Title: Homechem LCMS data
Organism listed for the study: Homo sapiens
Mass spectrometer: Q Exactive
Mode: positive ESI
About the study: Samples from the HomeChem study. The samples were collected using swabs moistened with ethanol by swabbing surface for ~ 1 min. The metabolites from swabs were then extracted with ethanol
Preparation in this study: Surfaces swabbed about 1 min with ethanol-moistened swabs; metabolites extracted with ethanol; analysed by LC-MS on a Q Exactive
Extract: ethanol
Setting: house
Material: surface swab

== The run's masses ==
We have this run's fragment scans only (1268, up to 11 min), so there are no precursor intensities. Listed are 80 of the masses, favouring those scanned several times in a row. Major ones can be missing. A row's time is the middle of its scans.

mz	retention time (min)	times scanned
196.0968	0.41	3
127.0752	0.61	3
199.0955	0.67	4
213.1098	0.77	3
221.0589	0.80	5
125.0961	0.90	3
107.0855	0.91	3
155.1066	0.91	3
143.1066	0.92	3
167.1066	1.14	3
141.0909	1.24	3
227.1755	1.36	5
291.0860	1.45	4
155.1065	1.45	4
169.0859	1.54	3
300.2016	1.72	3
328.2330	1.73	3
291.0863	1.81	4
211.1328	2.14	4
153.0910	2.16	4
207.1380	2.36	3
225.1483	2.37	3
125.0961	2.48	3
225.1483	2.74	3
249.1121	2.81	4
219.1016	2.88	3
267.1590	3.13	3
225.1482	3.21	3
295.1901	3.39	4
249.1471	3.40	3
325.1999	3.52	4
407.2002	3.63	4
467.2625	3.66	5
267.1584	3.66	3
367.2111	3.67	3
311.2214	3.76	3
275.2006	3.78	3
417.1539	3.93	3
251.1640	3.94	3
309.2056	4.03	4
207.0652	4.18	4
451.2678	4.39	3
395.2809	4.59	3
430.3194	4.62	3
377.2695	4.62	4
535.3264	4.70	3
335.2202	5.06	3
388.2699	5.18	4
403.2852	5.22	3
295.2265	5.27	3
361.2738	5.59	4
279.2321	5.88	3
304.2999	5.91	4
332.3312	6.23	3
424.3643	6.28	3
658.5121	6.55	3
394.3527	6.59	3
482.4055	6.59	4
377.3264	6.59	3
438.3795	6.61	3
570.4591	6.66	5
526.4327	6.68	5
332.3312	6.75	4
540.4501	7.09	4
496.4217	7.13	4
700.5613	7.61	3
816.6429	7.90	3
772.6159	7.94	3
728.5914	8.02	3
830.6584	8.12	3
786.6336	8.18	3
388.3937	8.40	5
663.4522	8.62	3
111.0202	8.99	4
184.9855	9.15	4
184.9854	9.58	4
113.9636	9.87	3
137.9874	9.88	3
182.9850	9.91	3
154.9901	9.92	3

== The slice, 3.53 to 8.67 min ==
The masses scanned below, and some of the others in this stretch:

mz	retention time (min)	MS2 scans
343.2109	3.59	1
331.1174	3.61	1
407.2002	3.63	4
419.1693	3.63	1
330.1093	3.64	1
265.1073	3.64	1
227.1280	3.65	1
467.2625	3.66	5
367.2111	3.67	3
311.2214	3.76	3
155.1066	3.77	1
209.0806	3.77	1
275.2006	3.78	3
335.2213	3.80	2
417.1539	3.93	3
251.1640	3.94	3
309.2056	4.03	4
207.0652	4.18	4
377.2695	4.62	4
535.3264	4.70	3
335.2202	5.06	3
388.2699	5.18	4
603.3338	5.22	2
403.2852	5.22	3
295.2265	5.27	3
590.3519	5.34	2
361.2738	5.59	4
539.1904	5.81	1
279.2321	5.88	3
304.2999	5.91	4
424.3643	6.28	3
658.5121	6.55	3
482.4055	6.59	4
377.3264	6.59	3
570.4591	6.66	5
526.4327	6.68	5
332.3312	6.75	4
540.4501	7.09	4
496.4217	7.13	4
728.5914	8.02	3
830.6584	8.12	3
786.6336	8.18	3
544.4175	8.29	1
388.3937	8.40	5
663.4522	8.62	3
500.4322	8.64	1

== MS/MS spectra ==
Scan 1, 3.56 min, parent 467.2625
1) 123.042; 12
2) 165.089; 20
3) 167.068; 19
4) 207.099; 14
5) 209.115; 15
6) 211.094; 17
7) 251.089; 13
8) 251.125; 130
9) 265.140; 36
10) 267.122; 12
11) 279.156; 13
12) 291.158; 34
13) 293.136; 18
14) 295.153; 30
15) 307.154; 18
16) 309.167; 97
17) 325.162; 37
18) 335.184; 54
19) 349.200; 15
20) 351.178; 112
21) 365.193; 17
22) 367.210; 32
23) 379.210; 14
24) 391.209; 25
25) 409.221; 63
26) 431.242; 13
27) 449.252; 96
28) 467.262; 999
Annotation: Likely formula C23H40O8 ([M+Na]+, ion C23H40NaO8+). A better scan would help confirm this.
Fragment ions: 123.042 C5H8NaO2+; 165.089 C8H14NaO2+; 167.068 C7H12NaO3+; 207.099 C10H16NaO3+; 209.115 C10H18NaO3+; 211.094 C9H16NaO4+; 251.089 C11H16NaO5+; 251.125 C12H20NaO4+; 265.140 C13H22NaO4+; 279.156 C14H24NaO4+; 293.136 C14H22NaO5+; 295.153 C16H23O5+; 309.167 C15H26NaO5+; 325.162 C15H26NaO6+; 335.184 C17H28NaO5+; 349.200 C20H29O5+; 351.178 C17H28NaO6+; 365.193 C18H30NaO6+; 367.210 C18H32NaO6+; 379.210 C19H32NaO6+; 391.209 C20H32NaO6+; 409.221 C20H34NaO7+; 449.252 C23H38NaO7+; 467.262 C23H40NaO8+ precursor

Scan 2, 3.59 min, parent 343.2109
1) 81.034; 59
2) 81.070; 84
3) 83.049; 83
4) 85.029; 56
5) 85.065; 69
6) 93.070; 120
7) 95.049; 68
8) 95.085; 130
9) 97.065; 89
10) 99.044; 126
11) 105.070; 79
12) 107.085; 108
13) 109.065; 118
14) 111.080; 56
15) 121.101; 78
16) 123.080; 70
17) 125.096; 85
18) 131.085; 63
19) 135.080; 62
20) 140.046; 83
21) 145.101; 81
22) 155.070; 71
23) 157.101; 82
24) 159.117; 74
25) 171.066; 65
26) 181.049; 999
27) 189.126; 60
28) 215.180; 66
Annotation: Tentative composition C18H31O6+.
Fragment ions: 81.034 C5H5O+; 81.070 C6H9+; 83.049 C5H7O+; 85.029 C4H5O2+; 85.065 C5H9O+; 93.070 C7H9+; 95.049 C6H7O+; 95.085 C7H11+; 97.065 C6H9O+; 99.044 C5H7O2+; 105.070 C8H9+; 107.085 C8H11+; 109.065 C7H9O+; 111.080 C7H11O+; 121.101 C9H13+; 123.080 C8H11O+; 125.096 C8H13O+; 131.085 C10H11+; 135.080 C9H11O+; 145.101 C11H13+; 155.070 C8H11O3+; 157.101 C12H13+; 159.117 C12H15+; 171.066 C8H11O4+; 181.049 C9H9O4+; 215.180 C16H23+

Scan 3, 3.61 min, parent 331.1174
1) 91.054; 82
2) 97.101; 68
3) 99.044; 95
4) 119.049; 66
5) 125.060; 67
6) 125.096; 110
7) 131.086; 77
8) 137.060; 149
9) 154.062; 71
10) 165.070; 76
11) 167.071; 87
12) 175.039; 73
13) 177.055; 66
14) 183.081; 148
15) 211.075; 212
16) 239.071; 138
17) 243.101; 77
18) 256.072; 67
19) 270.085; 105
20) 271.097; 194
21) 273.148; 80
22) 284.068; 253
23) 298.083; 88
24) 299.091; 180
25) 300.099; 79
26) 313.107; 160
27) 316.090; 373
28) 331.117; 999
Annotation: Likely formula C18H18O6 ([M+H]+, ion C18H19O6+).
Fragment ions: 91.054 C7H7+; 97.101 C7H13+; 99.044 C5H7O2+; 119.049 C8H7O+; 125.060 C7H9O2+; 125.096 C8H13O+; 131.086 C10H11+; 137.060 C8H9O2+; 154.062 C8H10O3+•; 165.070 C13H9+; 167.071 C9H11O3+; 175.039 C10H7O3+; 177.055 C10H9O3+; 183.081 C13H11O+; 211.075 C14H11O2+; 239.071 C15H11O3+; 243.101 C15H15O3+; 271.097 C16H15O4+; 284.068 C16H12O5+•; 298.083 C17H14O5+•; 299.091 C17H15O5+; 300.099 C17H16O5+•; 313.107 C18H17O5+; 331.117 C18H19O6+ precursor

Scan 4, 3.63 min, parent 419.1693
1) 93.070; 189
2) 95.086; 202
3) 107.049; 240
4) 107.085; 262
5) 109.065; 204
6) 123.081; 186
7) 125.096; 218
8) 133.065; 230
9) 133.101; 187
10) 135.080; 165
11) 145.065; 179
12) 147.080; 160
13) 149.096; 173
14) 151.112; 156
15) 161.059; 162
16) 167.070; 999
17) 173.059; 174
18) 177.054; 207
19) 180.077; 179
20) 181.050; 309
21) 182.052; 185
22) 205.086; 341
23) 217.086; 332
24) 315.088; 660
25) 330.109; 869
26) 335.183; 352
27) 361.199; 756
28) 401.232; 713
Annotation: Tentatively syringaresinol, COc1cc(C2OCC3C(c4cc(OC)c(O)c(OC)c4)OCC23)cc(OC)c1O (C22H26O8, [M+H]+).
Structure candidates for C22H26O8 [M+H]+, most likely first: syringaresinol, COc1cc(C2OCC3C(c4cc(OC)c(O)c(OC)c4)OCC23)cc(OC)c1O: 0.68; something else: 0.32
Fragment ions: 93.070 C7H9+; 95.086 C7H11+; 107.049 C7H7O+; 107.085 C8H11+; 109.065 C7H9O+; 123.081 C8H11O+; 125.096 C8H13O+; 133.065 C9H9O+; 133.101 C10H13+; 135.080 C9H11O+; 145.065 C10H9O+; 147.080 C10H11O+; 149.096 C10H13O+; 151.112 C10H15O+; 161.059 C10H9O2+; 167.070 C9H11O3+; 173.059 C11H9O2+; 177.054 C10H9O3+; 181.050 C9H9O4+; 205.086 C12H13O3+; 217.086 C13H13O3+; 330.109 C18H18O6+•

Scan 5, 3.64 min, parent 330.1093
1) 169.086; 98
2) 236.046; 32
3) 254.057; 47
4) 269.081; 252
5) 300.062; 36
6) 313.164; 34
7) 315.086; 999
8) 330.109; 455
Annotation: Likely metal adduct ion.

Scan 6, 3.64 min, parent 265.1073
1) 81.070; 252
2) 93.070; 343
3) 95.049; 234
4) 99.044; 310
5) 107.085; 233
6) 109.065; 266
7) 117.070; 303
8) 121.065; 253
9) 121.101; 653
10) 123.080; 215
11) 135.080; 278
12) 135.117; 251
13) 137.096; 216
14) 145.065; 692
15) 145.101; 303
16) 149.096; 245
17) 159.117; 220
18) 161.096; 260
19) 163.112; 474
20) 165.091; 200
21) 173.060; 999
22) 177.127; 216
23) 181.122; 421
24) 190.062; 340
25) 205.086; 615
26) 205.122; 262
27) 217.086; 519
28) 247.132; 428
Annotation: Composition C14H17O5+; not identified further.
Fragment ions: 81.070 C6H9+; 93.070 C7H9+; 95.049 C6H7O+; 99.044 C5H7O2+; 107.085 C8H11+; 109.065 C7H9O+; 117.070 C9H9+; 121.065 C8H9O+; 121.101 C9H13+; 123.080 C8H11O+; 135.080 C9H11O+; 135.117 C10H15+; 137.096 C9H13O+; 145.065 C10H9O+; 145.101 C11H13+; 149.096 C10H13O+; 159.117 C12H15+; 161.096 C11H13O+; 163.112 C11H15O+; 165.091 C10H13O2+; 173.060 C11H9O2+; 177.127 C12H17O+; 181.122 C11H17O2+; 190.062 C11H10O3+•; 205.086 C12H13O3+; 217.086 C13H13O3+

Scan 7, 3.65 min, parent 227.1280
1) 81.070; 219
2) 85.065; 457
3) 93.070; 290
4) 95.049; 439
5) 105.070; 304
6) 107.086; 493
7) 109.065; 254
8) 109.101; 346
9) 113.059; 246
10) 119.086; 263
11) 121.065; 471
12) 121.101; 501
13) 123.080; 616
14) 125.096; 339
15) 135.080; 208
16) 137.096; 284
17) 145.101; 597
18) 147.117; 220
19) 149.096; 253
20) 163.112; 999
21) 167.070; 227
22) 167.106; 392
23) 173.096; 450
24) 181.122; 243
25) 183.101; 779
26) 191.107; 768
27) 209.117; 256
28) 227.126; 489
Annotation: Likely formula C12H18O4 ([M+H]+, ion C12H19O4+).
Fragment ions: 81.070 C6H9+; 85.065 C5H9O+; 93.070 C7H9+; 95.049 C6H7O+; 105.070 C8H9+; 107.086 C8H11+; 109.065 C7H9O+; 109.101 C8H13+; 113.059 C6H9O2+; 119.086 C9H11+; 121.065 C8H9O+; 121.101 C9H13+; 123.080 C8H11O+; 125.096 C8H13O+; 135.080 C9H11O+; 137.096 C9H13O+; 145.101 C11H13+; 147.117 C11H15+; 149.096 C10H13O+; 163.112 C11H15O+; 167.070 C9H11O3+; 167.106 C10H15O2+; 173.096 C12H13O+; 181.122 C11H17O2+; 183.101 C10H15O3+; 191.107 C12H15O2+; 209.117 C12H17O3+; 227.126 C12H19O4+ precursor

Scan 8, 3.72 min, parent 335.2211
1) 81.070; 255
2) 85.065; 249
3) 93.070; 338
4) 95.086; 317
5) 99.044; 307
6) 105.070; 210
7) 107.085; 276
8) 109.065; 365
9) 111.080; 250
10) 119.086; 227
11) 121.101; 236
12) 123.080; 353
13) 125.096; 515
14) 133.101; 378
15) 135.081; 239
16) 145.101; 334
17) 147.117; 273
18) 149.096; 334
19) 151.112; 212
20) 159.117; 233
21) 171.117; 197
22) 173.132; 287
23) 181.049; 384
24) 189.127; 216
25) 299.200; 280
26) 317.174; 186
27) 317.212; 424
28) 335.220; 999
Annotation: Composition C20H31O4+; not identified further.
Fragment ions: 81.070 C6H9+; 85.065 C5H9O+; 93.070 C7H9+; 95.086 C7H11+; 99.044 C5H7O2+; 105.070 C8H9+; 107.085 C8H11+; 109.065 C7H9O+; 111.080 C7H11O+; 119.086 C9H11+; 121.101 C9H13+; 123.080 C8H11O+; 125.096 C8H13O+; 133.101 C10H13+; 135.081 C9H11O+; 145.101 C11H13+; 147.117 C11H15+; 149.096 C10H13O+; 151.112 C10H15O+; 159.117 C12H15+; 171.117 C13H15+; 173.132 C13H17+; 181.049 C9H9O4+; 189.127 C13H17O+; 299.200 C20H27O2+; 317.212 C20H29O3+; 335.220 C20H31O4+ precursor

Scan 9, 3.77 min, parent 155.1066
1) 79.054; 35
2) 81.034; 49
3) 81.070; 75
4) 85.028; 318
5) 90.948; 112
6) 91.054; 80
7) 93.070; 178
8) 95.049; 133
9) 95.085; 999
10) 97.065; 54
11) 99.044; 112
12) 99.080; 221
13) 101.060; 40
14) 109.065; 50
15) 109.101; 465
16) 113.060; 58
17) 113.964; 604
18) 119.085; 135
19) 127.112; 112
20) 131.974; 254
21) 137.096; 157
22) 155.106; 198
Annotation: Likely formula C9H14O2 ([M+H]+, ion C9H15O2+).
Structure candidates for C9H14O2 [M+H]+, most likely first: 5-pent-1-enyloxolan-2-one, CCCC=CC1CCC(=O)O1: 0.14; 5-(3-methylbut-1-enyl)oxolan-2-one, CC(C)C=CC1CCC(=O)O1: 0.04; something else: 0.82
Fragment ions: 81.034 C5H5O+; 81.070 C6H9+; 85.028 C4H5O2+; 91.054 C7H7+; 93.070 C7H9+; 95.049 C6H7O+; 95.085 C7H11+; 97.065 C6H9O+; 99.044 C5H7O2+; 99.080 C6H11O+; 109.065 C7H9O+; 109.101 C8H13+; 113.060 C6H9O2+; 119.085 C9H11+; 127.112 C8H15O+; 137.096 C9H13O+; 155.106 C9H15O2+ precursor

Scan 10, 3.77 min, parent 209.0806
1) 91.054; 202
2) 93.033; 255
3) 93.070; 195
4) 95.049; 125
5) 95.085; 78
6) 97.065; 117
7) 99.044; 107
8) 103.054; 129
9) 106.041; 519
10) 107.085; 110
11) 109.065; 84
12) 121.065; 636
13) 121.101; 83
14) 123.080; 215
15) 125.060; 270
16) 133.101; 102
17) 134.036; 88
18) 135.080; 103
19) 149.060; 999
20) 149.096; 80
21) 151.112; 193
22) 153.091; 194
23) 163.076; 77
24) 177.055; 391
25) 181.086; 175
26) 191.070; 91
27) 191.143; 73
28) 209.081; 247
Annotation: Composition C11H13O4+; not identified further.
Fragment ions: 91.054 C7H7+; 93.033 C6H5O+; 93.070 C7H9+; 95.049 C6H7O+; 95.085 C7H11+; 97.065 C6H9O+; 99.044 C5H7O2+; 103.054 C8H7+; 106.041 C7H6O+•; 107.085 C8H11+; 109.065 C7H9O+; 121.065 C8H9O+; 121.101 C9H13+; 123.080 C8H11O+; 125.060 C7H9O2+; 135.080 C9H11O+; 149.060 C9H9O2+; 153.091 C9H13O2+; 163.076 C10H11O2+; 177.055 C10H9O3+; 181.086 C10H13O3+; 191.070 C11H11O3+; 209.081 C11H13O4+ precursor

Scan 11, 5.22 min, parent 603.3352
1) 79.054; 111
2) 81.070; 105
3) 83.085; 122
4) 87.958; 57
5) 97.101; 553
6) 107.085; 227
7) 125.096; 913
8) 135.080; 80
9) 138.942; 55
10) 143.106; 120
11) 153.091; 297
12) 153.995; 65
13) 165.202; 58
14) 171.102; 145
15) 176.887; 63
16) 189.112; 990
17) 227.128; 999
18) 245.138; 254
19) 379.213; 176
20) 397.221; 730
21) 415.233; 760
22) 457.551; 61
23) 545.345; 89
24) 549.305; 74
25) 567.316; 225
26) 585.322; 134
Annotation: Tentative composition C30H51O12+.
Fragment ions: 79.054 C6H7+; 81.070 C6H9+; 83.085 C6H11+; 97.101 C7H13+; 107.085 C8H11+; 125.096 C8H13O+; 135.080 C9H11O+; 143.106 C8H15O2+; 153.091 C9H13O2+; 171.102 C9H15O3+; 189.112 C9H17O4+; 227.128 C12H19O4+; 245.138 C12H21O5+; 415.233 C21H35O8+; 549.305 C30H45O9+; 567.316 C30H47O10+

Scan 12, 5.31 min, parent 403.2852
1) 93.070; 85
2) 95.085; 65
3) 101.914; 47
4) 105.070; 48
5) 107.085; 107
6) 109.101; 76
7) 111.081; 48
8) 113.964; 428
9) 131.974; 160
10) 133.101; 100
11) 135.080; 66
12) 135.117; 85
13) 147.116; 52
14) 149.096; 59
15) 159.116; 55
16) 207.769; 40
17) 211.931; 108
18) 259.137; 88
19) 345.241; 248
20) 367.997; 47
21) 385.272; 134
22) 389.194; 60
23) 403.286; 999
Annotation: Small ions: 159.116 C12H15+, 149.096 C10H13O+, 135.080 C9H11O+, 133.101 C10H13+, 111.081 C7H11O+, 109.101 C8H13+, 107.085 C8H11+, 105.070 C8H9+, 95.085 C7H11+, 93.070 C7H9+.

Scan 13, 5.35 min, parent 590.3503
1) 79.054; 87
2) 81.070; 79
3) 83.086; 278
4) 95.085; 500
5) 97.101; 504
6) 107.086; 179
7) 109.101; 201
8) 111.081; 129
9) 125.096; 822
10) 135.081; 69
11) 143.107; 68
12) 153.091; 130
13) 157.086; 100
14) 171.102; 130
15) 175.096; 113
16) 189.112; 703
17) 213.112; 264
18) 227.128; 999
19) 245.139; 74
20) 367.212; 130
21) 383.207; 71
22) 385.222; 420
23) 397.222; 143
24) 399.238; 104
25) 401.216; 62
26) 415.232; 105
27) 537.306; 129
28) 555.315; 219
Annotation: Small ions: 171.102 C9H15O3+, 157.086 C8H13O3+, 153.091 C9H13O2+, 143.107 C8H15O2+, 135.081 C9H11O+, 125.096 C8H13O+, 111.081 C7H11O+, 109.101 C8H13+, 107.086 C8H11+, 97.101 C7H13+, 95.085 C7H11+, 83.086 C6H11+, 81.070 C6H9+, 79.054 C6H7+.

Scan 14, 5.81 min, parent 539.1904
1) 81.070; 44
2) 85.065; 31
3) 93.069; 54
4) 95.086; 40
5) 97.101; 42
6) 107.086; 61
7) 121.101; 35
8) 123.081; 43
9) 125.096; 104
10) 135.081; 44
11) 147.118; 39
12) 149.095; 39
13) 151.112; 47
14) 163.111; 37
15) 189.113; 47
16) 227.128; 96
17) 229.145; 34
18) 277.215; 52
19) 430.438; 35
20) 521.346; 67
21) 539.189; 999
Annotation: Tentative composition C27H32NaO10+. This ion alone may not settle the call.
Fragment ions: 81.070 C6H9+; 85.065 C5H9O+; 93.069 C7H9+; 95.086 C7H11+; 97.101 C7H13+; 107.086 C8H11+; 121.101 C9H13+; 123.081 C8H11O+; 125.096 C8H13O+; 135.081 C9H11O+; 147.118 C11H15+; 151.112 C10H15O+; 163.111 C11H15O+; 227.128 C12H19O4+; 539.189 C27H32NaO10+ precursor

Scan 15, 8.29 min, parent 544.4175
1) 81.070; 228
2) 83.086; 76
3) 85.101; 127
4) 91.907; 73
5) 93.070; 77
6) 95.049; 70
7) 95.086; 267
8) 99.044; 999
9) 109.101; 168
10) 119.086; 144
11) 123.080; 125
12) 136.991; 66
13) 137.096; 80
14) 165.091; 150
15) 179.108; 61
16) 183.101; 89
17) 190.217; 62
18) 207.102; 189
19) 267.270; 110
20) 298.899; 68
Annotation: Tentative composition C28H59NNaO7+. This ion alone may not settle the call.
Fragment ions: 81.070 C6H9+; 83.086 C6H11+; 85.101 C6H13+; 93.070 C7H9+; 95.049 C6H7O+; 95.086 C7H11+; 99.044 C5H7O2+; 109.101 C8H13+; 119.086 C9H11+; 123.080 C8H11O+; 137.096 C9H13O+; 165.091 C10H13O2+; 179.108 C11H15O2+; 183.101 C10H15O3+; 207.102 C12H15O3+

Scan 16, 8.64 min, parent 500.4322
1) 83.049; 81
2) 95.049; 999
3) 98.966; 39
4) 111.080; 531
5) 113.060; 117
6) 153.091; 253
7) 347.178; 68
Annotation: Small ions: 153.091 C9H13O2+, 113.060 C6H9O2+, 111.080 C7H11O+, 95.049 C6H7O+, 83.049 C5H7O+. Ranked ion formulas (unconfirmed): C29H58NO5+, score 0.44.

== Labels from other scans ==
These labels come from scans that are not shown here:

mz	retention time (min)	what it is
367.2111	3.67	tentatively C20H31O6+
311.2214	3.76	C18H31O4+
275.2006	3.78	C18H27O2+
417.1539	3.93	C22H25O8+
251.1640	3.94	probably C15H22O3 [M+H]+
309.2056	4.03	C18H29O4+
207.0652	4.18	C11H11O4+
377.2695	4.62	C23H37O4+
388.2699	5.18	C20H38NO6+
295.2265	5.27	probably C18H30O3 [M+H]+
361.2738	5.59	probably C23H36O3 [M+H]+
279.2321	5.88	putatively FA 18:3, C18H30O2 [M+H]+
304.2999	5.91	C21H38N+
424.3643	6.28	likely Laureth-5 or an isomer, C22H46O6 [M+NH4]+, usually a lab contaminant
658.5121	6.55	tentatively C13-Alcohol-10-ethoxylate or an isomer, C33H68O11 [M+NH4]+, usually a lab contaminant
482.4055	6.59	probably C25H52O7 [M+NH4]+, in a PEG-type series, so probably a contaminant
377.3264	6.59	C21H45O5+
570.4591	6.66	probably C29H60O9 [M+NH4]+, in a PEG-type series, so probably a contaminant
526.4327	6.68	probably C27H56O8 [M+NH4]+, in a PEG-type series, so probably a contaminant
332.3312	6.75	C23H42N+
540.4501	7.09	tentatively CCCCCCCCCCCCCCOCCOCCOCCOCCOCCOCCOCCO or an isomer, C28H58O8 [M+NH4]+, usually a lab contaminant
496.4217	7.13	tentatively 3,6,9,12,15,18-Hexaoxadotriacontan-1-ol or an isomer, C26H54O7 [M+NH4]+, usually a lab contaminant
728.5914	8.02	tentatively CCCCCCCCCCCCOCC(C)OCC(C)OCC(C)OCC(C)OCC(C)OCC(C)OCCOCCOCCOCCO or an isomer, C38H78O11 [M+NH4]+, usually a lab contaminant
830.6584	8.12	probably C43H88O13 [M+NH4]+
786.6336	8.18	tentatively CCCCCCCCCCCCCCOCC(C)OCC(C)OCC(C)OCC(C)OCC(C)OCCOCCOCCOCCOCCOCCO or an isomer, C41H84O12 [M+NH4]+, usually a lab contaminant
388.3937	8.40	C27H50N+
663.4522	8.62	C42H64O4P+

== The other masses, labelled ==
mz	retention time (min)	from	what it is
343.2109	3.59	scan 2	tentatively C18H31O6+
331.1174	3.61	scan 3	probably C18H18O6 [M+H]+
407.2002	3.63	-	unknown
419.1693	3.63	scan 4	tentatively syringaresinol, C22H26O8 [M+H]+
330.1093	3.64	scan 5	probably a metal adduct ion
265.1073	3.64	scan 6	C14H17O5+
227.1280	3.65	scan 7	probably C12H18O4 [M+H]+
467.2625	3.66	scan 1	probably C23H40O8 [M+Na]+
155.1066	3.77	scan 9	probably C9H14O2 [M+H]+
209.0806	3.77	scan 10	C11H13O4+
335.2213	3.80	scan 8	C20H31O4+
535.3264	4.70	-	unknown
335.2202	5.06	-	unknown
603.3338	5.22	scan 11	tentatively C30H51O12+
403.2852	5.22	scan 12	unknown
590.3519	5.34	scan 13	unknown
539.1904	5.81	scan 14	tentatively C27H32NaO10+
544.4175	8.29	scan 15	tentatively C28H59NNaO7+
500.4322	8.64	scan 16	unknown